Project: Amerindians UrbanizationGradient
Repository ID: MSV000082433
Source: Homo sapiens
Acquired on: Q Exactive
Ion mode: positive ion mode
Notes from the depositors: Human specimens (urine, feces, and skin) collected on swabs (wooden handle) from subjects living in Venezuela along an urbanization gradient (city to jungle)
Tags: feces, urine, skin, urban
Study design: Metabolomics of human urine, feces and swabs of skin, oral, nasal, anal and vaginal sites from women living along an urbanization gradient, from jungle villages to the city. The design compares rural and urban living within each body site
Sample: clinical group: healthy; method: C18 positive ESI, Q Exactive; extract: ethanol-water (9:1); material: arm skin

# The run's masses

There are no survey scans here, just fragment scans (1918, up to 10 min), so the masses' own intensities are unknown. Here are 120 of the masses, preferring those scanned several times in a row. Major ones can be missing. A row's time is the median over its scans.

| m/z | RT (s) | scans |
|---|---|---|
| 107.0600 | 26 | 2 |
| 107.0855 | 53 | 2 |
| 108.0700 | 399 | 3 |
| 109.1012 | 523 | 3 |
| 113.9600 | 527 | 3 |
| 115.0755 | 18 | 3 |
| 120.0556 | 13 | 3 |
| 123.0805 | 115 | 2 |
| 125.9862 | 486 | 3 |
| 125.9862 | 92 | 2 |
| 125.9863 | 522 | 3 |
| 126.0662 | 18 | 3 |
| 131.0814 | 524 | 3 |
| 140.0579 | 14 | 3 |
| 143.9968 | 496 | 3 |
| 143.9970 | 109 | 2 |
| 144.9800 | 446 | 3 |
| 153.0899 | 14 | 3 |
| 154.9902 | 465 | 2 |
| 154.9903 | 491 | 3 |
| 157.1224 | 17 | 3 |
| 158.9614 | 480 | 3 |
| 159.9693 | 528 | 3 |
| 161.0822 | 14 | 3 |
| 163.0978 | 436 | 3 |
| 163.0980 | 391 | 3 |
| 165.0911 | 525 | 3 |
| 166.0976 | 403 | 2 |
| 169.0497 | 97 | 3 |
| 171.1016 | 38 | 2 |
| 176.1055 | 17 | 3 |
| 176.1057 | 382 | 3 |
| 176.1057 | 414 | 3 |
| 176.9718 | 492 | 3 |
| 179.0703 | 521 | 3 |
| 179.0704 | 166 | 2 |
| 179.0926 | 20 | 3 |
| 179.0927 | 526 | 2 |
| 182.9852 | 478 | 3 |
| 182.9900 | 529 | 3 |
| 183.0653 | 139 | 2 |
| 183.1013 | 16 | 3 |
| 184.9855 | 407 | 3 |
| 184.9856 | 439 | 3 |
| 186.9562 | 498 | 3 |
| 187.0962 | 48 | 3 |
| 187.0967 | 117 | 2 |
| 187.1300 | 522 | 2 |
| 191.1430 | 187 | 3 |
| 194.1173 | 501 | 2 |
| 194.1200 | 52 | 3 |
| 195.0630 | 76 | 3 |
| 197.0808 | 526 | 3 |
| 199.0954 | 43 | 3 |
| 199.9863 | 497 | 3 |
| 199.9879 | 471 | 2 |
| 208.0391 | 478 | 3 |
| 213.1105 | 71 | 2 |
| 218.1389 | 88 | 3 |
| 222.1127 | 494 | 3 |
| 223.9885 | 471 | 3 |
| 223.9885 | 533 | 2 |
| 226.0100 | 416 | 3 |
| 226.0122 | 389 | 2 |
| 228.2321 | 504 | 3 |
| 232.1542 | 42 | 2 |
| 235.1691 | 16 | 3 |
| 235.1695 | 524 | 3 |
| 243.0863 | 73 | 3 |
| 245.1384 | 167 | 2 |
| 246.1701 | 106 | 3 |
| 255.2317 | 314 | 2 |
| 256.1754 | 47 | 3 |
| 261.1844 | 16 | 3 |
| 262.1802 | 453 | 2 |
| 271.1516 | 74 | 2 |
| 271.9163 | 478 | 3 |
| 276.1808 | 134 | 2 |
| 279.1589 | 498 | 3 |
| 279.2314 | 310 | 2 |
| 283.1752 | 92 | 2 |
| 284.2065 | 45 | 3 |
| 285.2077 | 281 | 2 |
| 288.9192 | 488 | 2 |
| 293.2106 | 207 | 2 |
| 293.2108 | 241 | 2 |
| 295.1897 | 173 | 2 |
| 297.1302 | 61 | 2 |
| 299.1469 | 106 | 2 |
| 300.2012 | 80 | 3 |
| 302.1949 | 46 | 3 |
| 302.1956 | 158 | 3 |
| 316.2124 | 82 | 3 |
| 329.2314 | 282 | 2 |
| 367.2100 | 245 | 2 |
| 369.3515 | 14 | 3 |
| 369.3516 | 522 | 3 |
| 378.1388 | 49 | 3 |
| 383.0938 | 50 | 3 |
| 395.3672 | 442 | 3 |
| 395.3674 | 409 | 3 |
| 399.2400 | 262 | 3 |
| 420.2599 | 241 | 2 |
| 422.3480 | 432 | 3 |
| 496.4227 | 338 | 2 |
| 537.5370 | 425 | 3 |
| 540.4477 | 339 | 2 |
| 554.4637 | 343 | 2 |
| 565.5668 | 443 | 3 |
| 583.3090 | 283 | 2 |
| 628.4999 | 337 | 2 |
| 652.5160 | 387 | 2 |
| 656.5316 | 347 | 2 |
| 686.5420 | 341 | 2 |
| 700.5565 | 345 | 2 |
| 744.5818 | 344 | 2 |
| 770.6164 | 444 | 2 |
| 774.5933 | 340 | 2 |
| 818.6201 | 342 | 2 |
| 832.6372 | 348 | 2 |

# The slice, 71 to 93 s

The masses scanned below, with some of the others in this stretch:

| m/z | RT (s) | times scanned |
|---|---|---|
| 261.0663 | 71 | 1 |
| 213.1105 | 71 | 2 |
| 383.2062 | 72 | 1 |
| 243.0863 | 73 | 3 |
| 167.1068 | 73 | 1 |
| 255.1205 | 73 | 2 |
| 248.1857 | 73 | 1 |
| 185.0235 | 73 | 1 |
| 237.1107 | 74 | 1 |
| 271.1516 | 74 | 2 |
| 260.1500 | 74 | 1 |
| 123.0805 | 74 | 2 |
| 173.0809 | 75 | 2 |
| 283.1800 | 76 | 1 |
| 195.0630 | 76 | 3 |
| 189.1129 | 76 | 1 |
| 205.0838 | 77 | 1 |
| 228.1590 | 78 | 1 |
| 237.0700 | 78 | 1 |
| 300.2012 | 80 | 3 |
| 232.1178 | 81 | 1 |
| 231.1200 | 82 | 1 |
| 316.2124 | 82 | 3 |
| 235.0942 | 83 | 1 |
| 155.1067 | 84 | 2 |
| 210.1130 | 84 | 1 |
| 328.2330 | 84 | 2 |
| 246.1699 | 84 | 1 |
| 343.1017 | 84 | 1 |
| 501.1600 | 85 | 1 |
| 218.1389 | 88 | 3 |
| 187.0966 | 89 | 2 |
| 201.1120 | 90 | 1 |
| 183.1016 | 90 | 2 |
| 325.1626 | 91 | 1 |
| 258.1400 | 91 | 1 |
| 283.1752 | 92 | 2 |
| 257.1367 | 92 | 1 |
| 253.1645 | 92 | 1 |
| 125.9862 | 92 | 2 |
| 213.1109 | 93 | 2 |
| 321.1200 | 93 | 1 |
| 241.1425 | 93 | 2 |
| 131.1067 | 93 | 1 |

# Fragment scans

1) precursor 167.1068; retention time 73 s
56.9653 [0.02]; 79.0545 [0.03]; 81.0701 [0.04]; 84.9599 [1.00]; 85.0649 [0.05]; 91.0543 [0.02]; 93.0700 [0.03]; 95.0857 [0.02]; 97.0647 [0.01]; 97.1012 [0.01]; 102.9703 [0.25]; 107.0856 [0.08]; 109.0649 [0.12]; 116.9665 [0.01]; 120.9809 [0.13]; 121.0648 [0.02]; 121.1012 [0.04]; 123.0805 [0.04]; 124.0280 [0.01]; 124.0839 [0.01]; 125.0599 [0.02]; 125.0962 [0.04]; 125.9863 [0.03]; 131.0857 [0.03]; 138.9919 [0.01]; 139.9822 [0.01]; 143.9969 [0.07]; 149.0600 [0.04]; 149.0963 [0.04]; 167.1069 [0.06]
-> Likely formula C10H14O2 ([M+H]+, ion C10H15O2+). Much of the strong signal is not assigned to this ion.

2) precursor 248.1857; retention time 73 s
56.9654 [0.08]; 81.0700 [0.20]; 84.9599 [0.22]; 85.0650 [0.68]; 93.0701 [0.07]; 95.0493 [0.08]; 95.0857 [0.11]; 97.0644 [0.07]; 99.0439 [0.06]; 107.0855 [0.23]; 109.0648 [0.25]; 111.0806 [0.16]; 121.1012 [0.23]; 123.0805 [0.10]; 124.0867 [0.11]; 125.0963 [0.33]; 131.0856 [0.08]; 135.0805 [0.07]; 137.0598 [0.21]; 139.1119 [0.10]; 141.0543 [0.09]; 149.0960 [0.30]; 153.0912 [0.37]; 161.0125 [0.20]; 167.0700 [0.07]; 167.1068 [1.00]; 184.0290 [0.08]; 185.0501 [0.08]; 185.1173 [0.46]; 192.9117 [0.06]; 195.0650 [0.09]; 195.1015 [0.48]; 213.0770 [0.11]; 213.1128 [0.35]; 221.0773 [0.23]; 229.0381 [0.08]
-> Likely formula C12H22O4 ([M+NH4]+, ion C12H26NO4+).
Peak assignments:
- 185.1173: C10H17O3+
- 167.1068: C10H15O2+
- 153.0912: C9H13O2+
- 149.0960: C10H13O+
- 139.1119: C9H15O+
- 135.0805: C9H11O+
- 131.0856: C10H11+
- 111.0806: C7H11O+
- 109.0648: C7H9O+
- 107.0855: C8H11+
- 99.0439: C5H7O2+
- 97.0644: C6H9O+
- 95.0857: C7H11+
- 95.0493: C6H7O+
- 93.0701: C7H9+
- 85.0650: C5H9O+ loss of C7H17NO3
- 81.0700: C6H9+

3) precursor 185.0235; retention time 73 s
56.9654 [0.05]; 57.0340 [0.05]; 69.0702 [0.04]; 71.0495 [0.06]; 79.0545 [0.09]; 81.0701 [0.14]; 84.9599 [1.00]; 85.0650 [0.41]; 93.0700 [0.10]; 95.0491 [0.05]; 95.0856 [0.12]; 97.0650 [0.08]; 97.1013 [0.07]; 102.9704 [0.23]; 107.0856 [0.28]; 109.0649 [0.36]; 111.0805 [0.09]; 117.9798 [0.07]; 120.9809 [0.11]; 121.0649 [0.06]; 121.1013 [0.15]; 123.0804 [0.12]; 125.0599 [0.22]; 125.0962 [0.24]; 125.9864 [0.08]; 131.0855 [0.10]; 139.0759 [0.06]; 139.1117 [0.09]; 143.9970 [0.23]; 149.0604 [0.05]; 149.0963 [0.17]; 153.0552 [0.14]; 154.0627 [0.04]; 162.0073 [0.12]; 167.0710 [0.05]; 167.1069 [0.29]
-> Likely calcium adduct ion: CaC6H8N3Na+. A better scan would help confirm this.

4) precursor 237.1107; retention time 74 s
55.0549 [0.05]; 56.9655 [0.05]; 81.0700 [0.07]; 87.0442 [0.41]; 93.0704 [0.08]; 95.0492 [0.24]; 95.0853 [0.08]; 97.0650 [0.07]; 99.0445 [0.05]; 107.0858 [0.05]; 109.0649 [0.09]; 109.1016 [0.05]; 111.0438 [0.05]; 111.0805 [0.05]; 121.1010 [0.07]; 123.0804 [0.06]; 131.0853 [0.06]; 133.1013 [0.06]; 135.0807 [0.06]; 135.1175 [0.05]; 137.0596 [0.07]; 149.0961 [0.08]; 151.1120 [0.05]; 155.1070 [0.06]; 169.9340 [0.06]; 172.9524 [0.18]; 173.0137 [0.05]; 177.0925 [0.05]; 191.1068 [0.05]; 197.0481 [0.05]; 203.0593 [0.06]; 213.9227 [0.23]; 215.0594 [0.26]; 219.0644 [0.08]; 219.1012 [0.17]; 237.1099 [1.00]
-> Best ion formula, uncertain: C11H18NaO4+. Another ion of the same compound would help confirm this.
Peak assignments:
- 237.1099: C11H18NaO4+ precursor
- 155.1070: C9H15O2+ loss of C2H3NaO2
- 151.1120: C10H15O+ loss of CH3NaO3
- 149.0961: C10H13O+
- 137.0596: C8H9O2+
- 135.1175: C10H15+ loss of CH3NaO4
- 135.0807: C9H11O+
- 133.1013: C10H13+
- 131.0853: C10H11+
- 111.0805: C7H11O+ loss of C4H7NaO3
- 111.0438: C6H7O2+ loss of C5H11NaO2
- 109.1016: C8H13+ loss of C3H5NaO4
- 109.0649: C7H9O+ loss of C4H9NaO3
- 107.0858: C8H11+ loss of C3H7NaO4
- 99.0445: C5H7O2+ loss of C6H11NaO2
- 97.0650: C6H9O+ loss of C5H9NaO3
- 95.0853: C7H11+ loss of C4H7NaO4
- 95.0492: C6H7O+ loss of C5H11NaO3
- 93.0704: C7H9+ loss of C4H9NaO4
- 87.0442: C4H7O2+ loss of C7H11NaO2
- 81.0700: C6H9+ loss of C5H9NaO4
- 55.0549: C4H7+ loss of C7H11NaO4

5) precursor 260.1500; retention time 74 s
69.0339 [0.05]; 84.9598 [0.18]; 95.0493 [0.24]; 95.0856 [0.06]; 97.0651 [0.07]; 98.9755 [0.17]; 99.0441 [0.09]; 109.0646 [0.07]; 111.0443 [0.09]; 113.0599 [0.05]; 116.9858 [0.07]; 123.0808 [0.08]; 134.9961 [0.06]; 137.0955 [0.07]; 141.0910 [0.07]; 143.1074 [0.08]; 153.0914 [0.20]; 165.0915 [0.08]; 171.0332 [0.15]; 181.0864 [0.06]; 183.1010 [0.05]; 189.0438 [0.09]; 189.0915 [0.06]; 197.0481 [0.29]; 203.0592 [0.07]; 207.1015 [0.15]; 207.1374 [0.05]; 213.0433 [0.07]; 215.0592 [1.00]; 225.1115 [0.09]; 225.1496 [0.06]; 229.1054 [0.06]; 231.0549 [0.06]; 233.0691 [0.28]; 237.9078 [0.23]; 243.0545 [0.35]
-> Best ion formula, uncertain: C12H22NO5+. A better scan would help confirm this. Much of the strong signal is not assigned to this ion.

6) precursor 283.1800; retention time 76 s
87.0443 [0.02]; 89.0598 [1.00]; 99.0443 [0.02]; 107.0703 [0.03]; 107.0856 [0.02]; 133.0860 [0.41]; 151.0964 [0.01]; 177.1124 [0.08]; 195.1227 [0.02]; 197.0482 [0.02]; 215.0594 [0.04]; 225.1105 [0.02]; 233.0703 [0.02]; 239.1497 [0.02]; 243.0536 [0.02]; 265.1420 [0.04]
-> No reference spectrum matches. No formula scored well. By mass alone: 133.0860 C6H13O3+, 89.0598 C4H9O2+. Often a marker: 133.0860 (polyethylene glycol unit), 89.0598 (polyethylene glycol unit); isomers are possible.

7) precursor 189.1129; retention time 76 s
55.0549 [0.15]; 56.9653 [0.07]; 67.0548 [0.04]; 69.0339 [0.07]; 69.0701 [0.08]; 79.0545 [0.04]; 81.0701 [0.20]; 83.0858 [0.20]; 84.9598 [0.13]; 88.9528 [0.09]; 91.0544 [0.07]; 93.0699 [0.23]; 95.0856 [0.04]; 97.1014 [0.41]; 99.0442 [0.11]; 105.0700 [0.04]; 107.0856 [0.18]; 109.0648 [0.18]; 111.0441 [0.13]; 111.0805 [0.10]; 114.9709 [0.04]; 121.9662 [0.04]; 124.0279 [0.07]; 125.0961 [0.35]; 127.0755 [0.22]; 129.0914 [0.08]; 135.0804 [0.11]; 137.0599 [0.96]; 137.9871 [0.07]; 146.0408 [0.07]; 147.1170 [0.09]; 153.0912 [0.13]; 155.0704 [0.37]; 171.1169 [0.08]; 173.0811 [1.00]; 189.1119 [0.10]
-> Likely formula C9H16O4 ([M+H]+, ion C9H17O4+).
Peak assignments:
- 189.1119: C9H17O4+ precursor
- 173.0811: C8H13O4+ loss of CH4
- 155.0704: C8H11O3+
- 153.0912: C9H13O2+ loss of 2 H2O
- 137.0599: C8H9O2+
- 135.0804: C9H11O+ loss of 3 H2O
- 129.0914: C7H13O2+ loss of C2H4O2
- 127.0755: C7H11O2+ loss of C2H6O2
- 111.0805: C7H11O+ loss of C2H6O3
- 111.0441: C6H7O2+
- 109.0648: C7H9O+
- 107.0856: C8H11+
- 99.0442: C5H7O2+ loss of C4H10O2
- 97.1014: C7H13+ loss of C2H4O4
- 93.0699: C7H9+
- 91.0544: C7H7+
- 83.0858: C6H11+ loss of C3H6O4
- 81.0701: C6H9+ loss of C3H8O4
- 69.0701: C5H9+ loss of C4H8O4
- 69.0339: C4H5O+ loss of C5H12O3
- 67.0548: C5H7+ loss of C4H10O4
- 55.0549: C4H7+ loss of C5H10O4

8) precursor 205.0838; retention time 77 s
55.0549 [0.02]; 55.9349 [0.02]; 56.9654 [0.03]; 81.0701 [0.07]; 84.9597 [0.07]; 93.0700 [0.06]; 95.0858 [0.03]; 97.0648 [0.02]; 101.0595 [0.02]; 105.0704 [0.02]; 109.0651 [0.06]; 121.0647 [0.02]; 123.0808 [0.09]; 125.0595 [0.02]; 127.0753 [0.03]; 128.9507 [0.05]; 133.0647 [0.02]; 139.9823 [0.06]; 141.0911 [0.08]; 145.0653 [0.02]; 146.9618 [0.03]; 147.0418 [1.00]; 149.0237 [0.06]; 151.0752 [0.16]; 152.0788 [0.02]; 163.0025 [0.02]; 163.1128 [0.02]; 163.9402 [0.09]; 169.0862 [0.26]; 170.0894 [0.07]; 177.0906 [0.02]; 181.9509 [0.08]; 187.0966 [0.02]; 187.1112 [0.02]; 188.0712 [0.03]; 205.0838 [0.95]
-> Best ion formula, uncertain: C10H14NaO3+.
Peak assignments:
- 205.0838: C10H14NaO3+ precursor
- 169.0862: C9H13O3+ loss of CHNa
- 151.0752: C9H11O2+ loss of CH3NaO
- 147.0418: C7H8NaO2+ loss of C3H6O
- 141.0911: C8H13O2+ loss of C2HNaO
- 109.0651: C7H9O+ loss of C3H5NaO2
- 93.0700: C7H9+ loss of C3H5NaO3
- 81.0701: C6H9+ loss of C4H5NaO3

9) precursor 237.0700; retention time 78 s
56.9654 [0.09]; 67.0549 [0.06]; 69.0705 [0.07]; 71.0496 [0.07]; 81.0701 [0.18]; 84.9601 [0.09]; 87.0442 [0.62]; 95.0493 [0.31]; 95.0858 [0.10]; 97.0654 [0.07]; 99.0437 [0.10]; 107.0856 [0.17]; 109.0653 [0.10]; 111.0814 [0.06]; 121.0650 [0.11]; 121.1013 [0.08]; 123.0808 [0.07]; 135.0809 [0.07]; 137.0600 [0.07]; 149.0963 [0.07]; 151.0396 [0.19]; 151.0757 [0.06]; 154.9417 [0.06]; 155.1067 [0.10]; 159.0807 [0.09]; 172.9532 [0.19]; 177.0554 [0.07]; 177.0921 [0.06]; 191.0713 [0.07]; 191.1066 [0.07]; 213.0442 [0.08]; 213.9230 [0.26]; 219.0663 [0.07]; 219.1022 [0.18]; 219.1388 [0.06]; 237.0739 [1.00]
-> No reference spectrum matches. No formula scored well. By mass alone: 149.0963 C10H13O+, 135.0809 C9H11O+, 121.0650 C8H9O+, 111.0814 C7H11O+, 109.0653 C7H9O+, 107.0856 C8H11+, 97.0654 C6H9O+, 95.0858 C7H11+, 95.0493 C6H7O+, 81.0701 C6H9+, 71.0496 C4H7O+, 69.0705 C5H9+, 67.0549 C5H7+.

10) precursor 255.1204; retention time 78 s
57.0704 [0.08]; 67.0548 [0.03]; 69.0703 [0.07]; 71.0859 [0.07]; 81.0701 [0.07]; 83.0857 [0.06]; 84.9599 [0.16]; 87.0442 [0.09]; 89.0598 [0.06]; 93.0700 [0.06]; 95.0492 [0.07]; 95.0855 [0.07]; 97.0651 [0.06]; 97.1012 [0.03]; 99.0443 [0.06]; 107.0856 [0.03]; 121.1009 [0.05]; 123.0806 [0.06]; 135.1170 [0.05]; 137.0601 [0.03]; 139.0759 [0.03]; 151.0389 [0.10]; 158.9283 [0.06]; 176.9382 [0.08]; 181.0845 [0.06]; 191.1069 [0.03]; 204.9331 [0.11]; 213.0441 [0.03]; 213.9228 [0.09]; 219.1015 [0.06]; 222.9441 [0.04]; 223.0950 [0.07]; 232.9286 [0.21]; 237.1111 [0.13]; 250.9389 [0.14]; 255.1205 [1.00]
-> Best ion formula, uncertain: C11H20NaO5+.
Peak assignments:
- 255.1205: C11H20NaO5+ precursor
- 237.1111: C11H18NaO4+ loss of H2O
- 223.0950: C10H16NaO4+ loss of CH4O
- 181.0845: C8H14NaO3+ loss of C3H6O2
- 139.0759: C8H11O2+
- 137.0601: C8H9O2+
- 135.1170: C10H15+
- 107.0856: C8H11+
- 99.0443: C5H7O2+ loss of C6H13NaO3
- 97.1012: C7H13+ loss of C4H7NaO5
- 97.0651: C6H9O+ loss of C5H11NaO4
- 95.0855: C7H11+ loss of C4H9NaO5
- 95.0492: C6H7O+
- 93.0700: C7H9+
- 89.0598: C4H9O2+ loss of C7H11NaO3
- 87.0442: C4H7O2+ loss of C7H13NaO3
- 83.0857: C6H11+ loss of C5H9NaO5
- 81.0701: C6H9+ loss of C5H11NaO5
- 71.0859: C5H11+ loss of C6H9NaO5
- 69.0703: C5H9+ loss of C6H11NaO5
- 67.0548: C5H7+ loss of C6H13NaO5
- 57.0704: C4H9+ loss of C7H11NaO5

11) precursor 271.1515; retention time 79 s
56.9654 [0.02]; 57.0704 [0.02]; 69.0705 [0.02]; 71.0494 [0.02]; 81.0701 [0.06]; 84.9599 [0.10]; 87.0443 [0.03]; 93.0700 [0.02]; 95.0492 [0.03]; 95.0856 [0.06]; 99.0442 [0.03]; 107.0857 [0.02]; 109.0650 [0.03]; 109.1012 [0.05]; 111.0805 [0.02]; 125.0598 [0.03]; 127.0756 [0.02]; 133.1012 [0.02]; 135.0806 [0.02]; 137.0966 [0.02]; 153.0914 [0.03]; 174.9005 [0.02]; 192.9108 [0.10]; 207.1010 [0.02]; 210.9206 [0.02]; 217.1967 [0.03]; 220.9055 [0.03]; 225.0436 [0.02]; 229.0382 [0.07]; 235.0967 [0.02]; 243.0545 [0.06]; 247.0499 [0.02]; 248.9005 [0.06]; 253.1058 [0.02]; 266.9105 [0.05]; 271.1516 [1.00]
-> Best ion formula, uncertain: C12H24NaO5+.

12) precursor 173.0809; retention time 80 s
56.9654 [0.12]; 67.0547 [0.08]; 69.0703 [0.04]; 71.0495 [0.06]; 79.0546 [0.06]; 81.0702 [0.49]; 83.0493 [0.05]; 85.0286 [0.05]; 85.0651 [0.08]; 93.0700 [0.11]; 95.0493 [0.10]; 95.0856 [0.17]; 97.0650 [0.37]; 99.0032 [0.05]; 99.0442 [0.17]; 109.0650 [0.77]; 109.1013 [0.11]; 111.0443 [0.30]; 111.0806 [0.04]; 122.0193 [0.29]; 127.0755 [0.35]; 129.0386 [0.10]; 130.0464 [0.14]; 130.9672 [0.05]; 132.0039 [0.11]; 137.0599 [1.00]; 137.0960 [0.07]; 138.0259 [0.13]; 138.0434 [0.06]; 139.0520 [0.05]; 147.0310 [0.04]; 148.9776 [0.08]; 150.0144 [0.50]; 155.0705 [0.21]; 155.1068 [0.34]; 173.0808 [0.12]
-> Likely formula C8H12O4 ([M+H]+, ion C8H13O4+).
Peak assignments:
- 173.0808: C8H13O4+ precursor
- 155.0705: C8H11O3+ loss of H2O
- 137.0599: C8H9O2+ loss of 2 H2O
- 127.0755: C7H11O2+ loss of CH2O2
- 111.0806: C7H11O+ loss of CH2O3
- 111.0443: C6H7O2+ loss of C2H6O2
- 109.0650: C7H9O+ loss of CH2O2 + H2O
- 99.0442: C5H7O2+ loss of C3H6O2
- 97.0650: C6H9O+ loss of C2H4O3
- 95.0856: C7H11+ loss of CH2O4
- 95.0493: C6H7O+ loss of C2H6O3
- 93.0700: C7H9+ loss of CH4O4
- 85.0651: C5H9O+ loss of C3H4O3
- 85.0286: C4H5O2+ loss of C4H8O2
- 83.0493: C5H7O+ loss of C3H6O3
- 81.0702: C6H9+ loss of C2H4O4
- 79.0546: C6H7+ loss of C2H6O4
- 71.0495: C4H7O+ loss of C4H6O3
- 69.0703: C5H9+ loss of C3H4O4
- 67.0547: C5H7+ loss of C3H6O4

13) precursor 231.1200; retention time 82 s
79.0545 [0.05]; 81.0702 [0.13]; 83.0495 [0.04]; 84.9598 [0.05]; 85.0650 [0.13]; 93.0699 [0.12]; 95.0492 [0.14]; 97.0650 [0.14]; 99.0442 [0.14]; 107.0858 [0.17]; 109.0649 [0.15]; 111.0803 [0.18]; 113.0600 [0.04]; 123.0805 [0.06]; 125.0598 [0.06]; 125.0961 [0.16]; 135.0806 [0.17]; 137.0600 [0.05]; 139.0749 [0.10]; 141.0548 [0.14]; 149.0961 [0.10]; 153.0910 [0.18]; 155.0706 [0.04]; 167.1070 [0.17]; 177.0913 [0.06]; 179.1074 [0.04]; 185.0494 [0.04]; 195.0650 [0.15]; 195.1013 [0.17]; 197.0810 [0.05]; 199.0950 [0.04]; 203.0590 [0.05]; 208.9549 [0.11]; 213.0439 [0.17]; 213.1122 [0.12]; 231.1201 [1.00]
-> Tentatively COCCOCCOCCOCCO or a related isomer (C9H20O5, [M+Na]+). Another ion of the same compound would help confirm this.
Peak assignments:
- 231.1201: C9H20NaO5+ precursor
- 199.0950: C8H16NaO4+ loss of CH4O
- 153.0910: C9H13O2+
- 139.0749: C8H11O2+
- 135.0806: C9H11O+
- 125.0598: C7H9O2+
- 113.0600: C6H9O2+
- 111.0803: C7H11O+
- 109.0649: C7H9O+
- 107.0858: C8H11+
- 99.0442: C5H7O2+
- 97.0650: C6H9O+
- 95.0492: C6H7O+
- 93.0699: C7H9+
- 85.0650: C5H9O+
- 83.0495: C5H7O+
- 81.0702: C6H9+
- 79.0545: C6H7+

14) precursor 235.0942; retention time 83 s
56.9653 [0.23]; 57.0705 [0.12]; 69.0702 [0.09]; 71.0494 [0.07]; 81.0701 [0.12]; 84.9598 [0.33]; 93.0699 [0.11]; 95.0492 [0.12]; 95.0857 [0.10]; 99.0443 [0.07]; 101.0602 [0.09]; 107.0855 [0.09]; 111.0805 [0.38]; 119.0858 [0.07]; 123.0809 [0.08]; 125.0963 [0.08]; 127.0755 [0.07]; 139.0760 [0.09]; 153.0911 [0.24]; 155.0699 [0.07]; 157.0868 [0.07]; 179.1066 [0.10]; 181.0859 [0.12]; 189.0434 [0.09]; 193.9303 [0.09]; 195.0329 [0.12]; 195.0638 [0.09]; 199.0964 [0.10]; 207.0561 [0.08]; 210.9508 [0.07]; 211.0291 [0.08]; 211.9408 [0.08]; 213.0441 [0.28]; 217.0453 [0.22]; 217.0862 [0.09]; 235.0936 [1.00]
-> Likely formula C11H16O4 ([M+Na]+, ion C11H16NaO4+). A better scan would help confirm this.
Peak assignments:
- 235.0936: C11H16NaO4+ precursor
- 199.0964: C10H15O4+ loss of CHNa
- 195.0638: C8H12NaO4+ loss of C3H4
- 181.0859: C10H13O3+ loss of CH3NaO
- 157.0868: C8H13O3+ loss of C3H3NaO
- 155.0699: C8H11O3+ loss of C3H5NaO
- 153.0911: C9H13O2+ loss of C2H3NaO2
- 139.0760: C8H11O2+ loss of C3H5NaO2
- 127.0755: C7H11O2+ loss of C4H5NaO2
- 119.0858: C9H11+ loss of C2H5NaO4
- 111.0805: C7H11O+ loss of C4H5NaO3
- 107.0855: C8H11+ loss of C3H5NaO4
- 101.0602: C5H9O2+ loss of C6H7NaO2
- 99.0443: C5H7O2+ loss of C6H9NaO2
- 95.0857: C7H11+ loss of C4H5NaO4
- 95.0492: C6H7O+ loss of C5H9NaO3
- 93.0699: C7H9+ loss of C4H7NaO4
- 81.0701: C6H9+ loss of C5H7NaO4
- 71.0494: C4H7O+ loss of C7H9NaO3
- 69.0702: C5H9+ loss of C6H7NaO4
- 57.0705: C4H9+ loss of C7H7NaO4

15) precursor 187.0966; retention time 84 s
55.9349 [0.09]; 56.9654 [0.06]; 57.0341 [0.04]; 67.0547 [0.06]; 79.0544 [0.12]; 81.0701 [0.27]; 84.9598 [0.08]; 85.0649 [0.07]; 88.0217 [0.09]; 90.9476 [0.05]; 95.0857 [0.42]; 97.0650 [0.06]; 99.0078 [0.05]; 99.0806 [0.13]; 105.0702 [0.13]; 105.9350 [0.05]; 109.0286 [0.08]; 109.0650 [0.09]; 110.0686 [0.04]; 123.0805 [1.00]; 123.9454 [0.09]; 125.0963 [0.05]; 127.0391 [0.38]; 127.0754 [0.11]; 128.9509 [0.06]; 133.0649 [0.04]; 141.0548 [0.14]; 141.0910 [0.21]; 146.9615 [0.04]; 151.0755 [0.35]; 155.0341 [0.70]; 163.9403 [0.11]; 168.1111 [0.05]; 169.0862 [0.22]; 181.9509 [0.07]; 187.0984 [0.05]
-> Likely formula C9H14O4 ([M+H]+, ion C9H15O4+).
Peak assignments:
- 187.0984: C9H15O4+ precursor
- 169.0862: C9H13O3+ loss of H2O
- 151.0755: C9H11O2+ loss of 2 H2O
- 141.0910: C8H13O2+ loss of CH2O2
- 141.0548: C7H9O3+ loss of C2H6O
- 127.0754: C7H11O2+ loss of C2H4O2
- 127.0391: C6H7O3+ loss of C3H8O
- 109.0650: C7H9O+ loss of C2H6O3
- 109.0286: C6H5O2+
- 105.0702: C8H9+
- 99.0806: C6H11O+ loss of C3H4O3
- 99.0078: C4H3O3+ loss of C5H12O
- 97.0650: C6H9O+ loss of C3H6O3
- 95.0857: C7H11+ loss of C2H4O4
- 85.0649: C5H9O+ loss of C4H6O3
- 81.0701: C6H9+ loss of C3H6O4
- 79.0544: C6H7+ loss of C3H8O4
- 67.0547: C5H7+ loss of C4H8O4
- 57.0341: C3H5O+ loss of C6H10O3

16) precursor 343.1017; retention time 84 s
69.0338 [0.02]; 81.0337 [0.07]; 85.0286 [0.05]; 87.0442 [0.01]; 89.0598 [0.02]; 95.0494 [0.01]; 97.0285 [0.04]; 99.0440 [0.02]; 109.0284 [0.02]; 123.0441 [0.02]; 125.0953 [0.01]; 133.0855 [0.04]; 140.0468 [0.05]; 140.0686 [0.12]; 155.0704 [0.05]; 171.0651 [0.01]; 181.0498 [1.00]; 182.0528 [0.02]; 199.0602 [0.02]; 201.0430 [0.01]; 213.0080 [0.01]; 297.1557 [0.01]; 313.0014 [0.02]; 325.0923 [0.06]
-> Tentatively COc1cc(C(=O)OCC2OC(O)C(O)C(O)C2O)cc(OC)c1O or a related isomer (C15H20O10, [M+H-H2O]+). Likely class: Tannins.
Peak assignments:
- 325.0923: C15H17O8+ loss of H2O
- 181.0498: C9H9O4+ loss of C6H10O5
- 155.0704: C8H11O3+ loss of C7H8O6
- 133.0855: C6H13O3+
- 97.0285: C5H5O2+
- 85.0286: C4H5O2+
- 81.0337: C5H5O+

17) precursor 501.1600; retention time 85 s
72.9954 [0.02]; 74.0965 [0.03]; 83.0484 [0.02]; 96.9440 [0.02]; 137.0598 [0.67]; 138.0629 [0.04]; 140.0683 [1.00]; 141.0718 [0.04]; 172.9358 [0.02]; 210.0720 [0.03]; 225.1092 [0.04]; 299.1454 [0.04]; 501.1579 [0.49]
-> Best ion formula, uncertain: C20H30NaO13+. A better scan would help confirm this.

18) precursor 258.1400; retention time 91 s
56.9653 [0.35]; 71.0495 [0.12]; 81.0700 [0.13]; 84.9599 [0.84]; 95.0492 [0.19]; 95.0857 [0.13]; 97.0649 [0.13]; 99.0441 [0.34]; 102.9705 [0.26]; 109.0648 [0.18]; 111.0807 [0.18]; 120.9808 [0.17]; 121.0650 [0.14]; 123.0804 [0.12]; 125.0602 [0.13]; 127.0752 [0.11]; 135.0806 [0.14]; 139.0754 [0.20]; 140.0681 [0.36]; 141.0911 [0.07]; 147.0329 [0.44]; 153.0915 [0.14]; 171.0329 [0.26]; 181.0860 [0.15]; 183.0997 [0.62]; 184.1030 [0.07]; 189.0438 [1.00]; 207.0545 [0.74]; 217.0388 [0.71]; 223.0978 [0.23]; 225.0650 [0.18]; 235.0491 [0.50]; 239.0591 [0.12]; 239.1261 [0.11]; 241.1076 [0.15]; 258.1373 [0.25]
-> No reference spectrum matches. No formula scored well.

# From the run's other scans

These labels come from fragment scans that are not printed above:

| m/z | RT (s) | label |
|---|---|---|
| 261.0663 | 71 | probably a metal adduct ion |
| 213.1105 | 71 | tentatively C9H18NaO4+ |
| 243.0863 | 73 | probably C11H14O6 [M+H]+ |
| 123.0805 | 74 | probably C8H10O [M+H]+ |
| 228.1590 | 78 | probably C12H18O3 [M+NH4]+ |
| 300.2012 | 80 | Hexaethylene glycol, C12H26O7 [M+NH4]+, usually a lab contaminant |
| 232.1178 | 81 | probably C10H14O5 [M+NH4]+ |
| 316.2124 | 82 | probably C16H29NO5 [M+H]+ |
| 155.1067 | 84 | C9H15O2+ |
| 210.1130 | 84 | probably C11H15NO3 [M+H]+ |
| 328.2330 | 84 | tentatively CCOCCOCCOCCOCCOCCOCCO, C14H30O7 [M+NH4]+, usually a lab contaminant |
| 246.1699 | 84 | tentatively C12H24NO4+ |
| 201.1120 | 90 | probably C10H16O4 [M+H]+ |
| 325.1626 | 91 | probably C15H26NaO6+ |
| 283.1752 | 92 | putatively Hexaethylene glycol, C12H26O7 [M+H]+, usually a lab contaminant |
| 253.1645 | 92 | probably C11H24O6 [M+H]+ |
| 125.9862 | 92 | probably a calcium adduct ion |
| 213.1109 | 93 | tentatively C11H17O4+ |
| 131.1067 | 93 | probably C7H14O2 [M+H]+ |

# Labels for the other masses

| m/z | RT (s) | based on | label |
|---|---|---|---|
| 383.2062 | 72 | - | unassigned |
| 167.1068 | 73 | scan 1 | probably C10H14O2 [M+H]+ (the spectrum may be mixed) |
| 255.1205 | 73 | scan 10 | tentatively C11H20NaO5+ |
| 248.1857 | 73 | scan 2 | probably C12H22O4 [M+NH4]+ |
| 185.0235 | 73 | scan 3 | probably a calcium adduct ion |
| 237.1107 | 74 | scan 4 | tentatively C11H18NaO4+ |
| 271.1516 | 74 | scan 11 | tentatively C12H24NaO5+ |
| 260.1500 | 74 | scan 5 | tentatively C12H22NO5+ (the spectrum may be mixed) |
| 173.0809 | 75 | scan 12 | probably C8H12O4 [M+H]+ |
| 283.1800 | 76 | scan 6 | unassigned |
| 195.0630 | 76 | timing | probably [M+Na]+ of the molecule that gives 173.0809 (C8H12O4) |
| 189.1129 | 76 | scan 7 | probably C9H16O4 [M+H]+ |
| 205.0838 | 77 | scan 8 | tentatively C10H14NaO3+ |
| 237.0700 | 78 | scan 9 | unassigned |
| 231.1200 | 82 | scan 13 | tentatively COCCOCCOCCOCCO or an isomer, C9H20O5 [M+Na]+, usually a lab contaminant |
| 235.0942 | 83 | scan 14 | probably C11H16O4 [M+Na]+ |
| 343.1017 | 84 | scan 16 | tentatively COc1cc(C(=O)OCC2OC(O)C(O)C(O)C2O)cc(OC)c1O or an isomer, C15H20O10 [M+H-H2O]+ |
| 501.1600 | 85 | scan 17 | tentatively C20H30NaO13+ |
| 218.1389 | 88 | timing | probably [M+NH4]+ of the molecule that gives 201.1120 (C10H16O4) |
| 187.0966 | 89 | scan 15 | probably C9H14O4 [M+H]+ |
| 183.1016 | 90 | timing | probably [M+H-H2O]+ of the molecule that gives 201.1120 (C10H16O4) |
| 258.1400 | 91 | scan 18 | unassigned |
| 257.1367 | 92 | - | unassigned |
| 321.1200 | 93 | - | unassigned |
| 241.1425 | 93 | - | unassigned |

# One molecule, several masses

- At 75 s, 2 masses probably come from one molecule, C8H12O4: 173.0809 [M+H]+ and 195.0630 [M+Na]+.
- At 90 s, 3 masses probably come from one molecule, C10H16O4: 201.1120 [M+H]+, 218.1389 [M+NH4]+ and 183.1016 [M+H-H2O]+.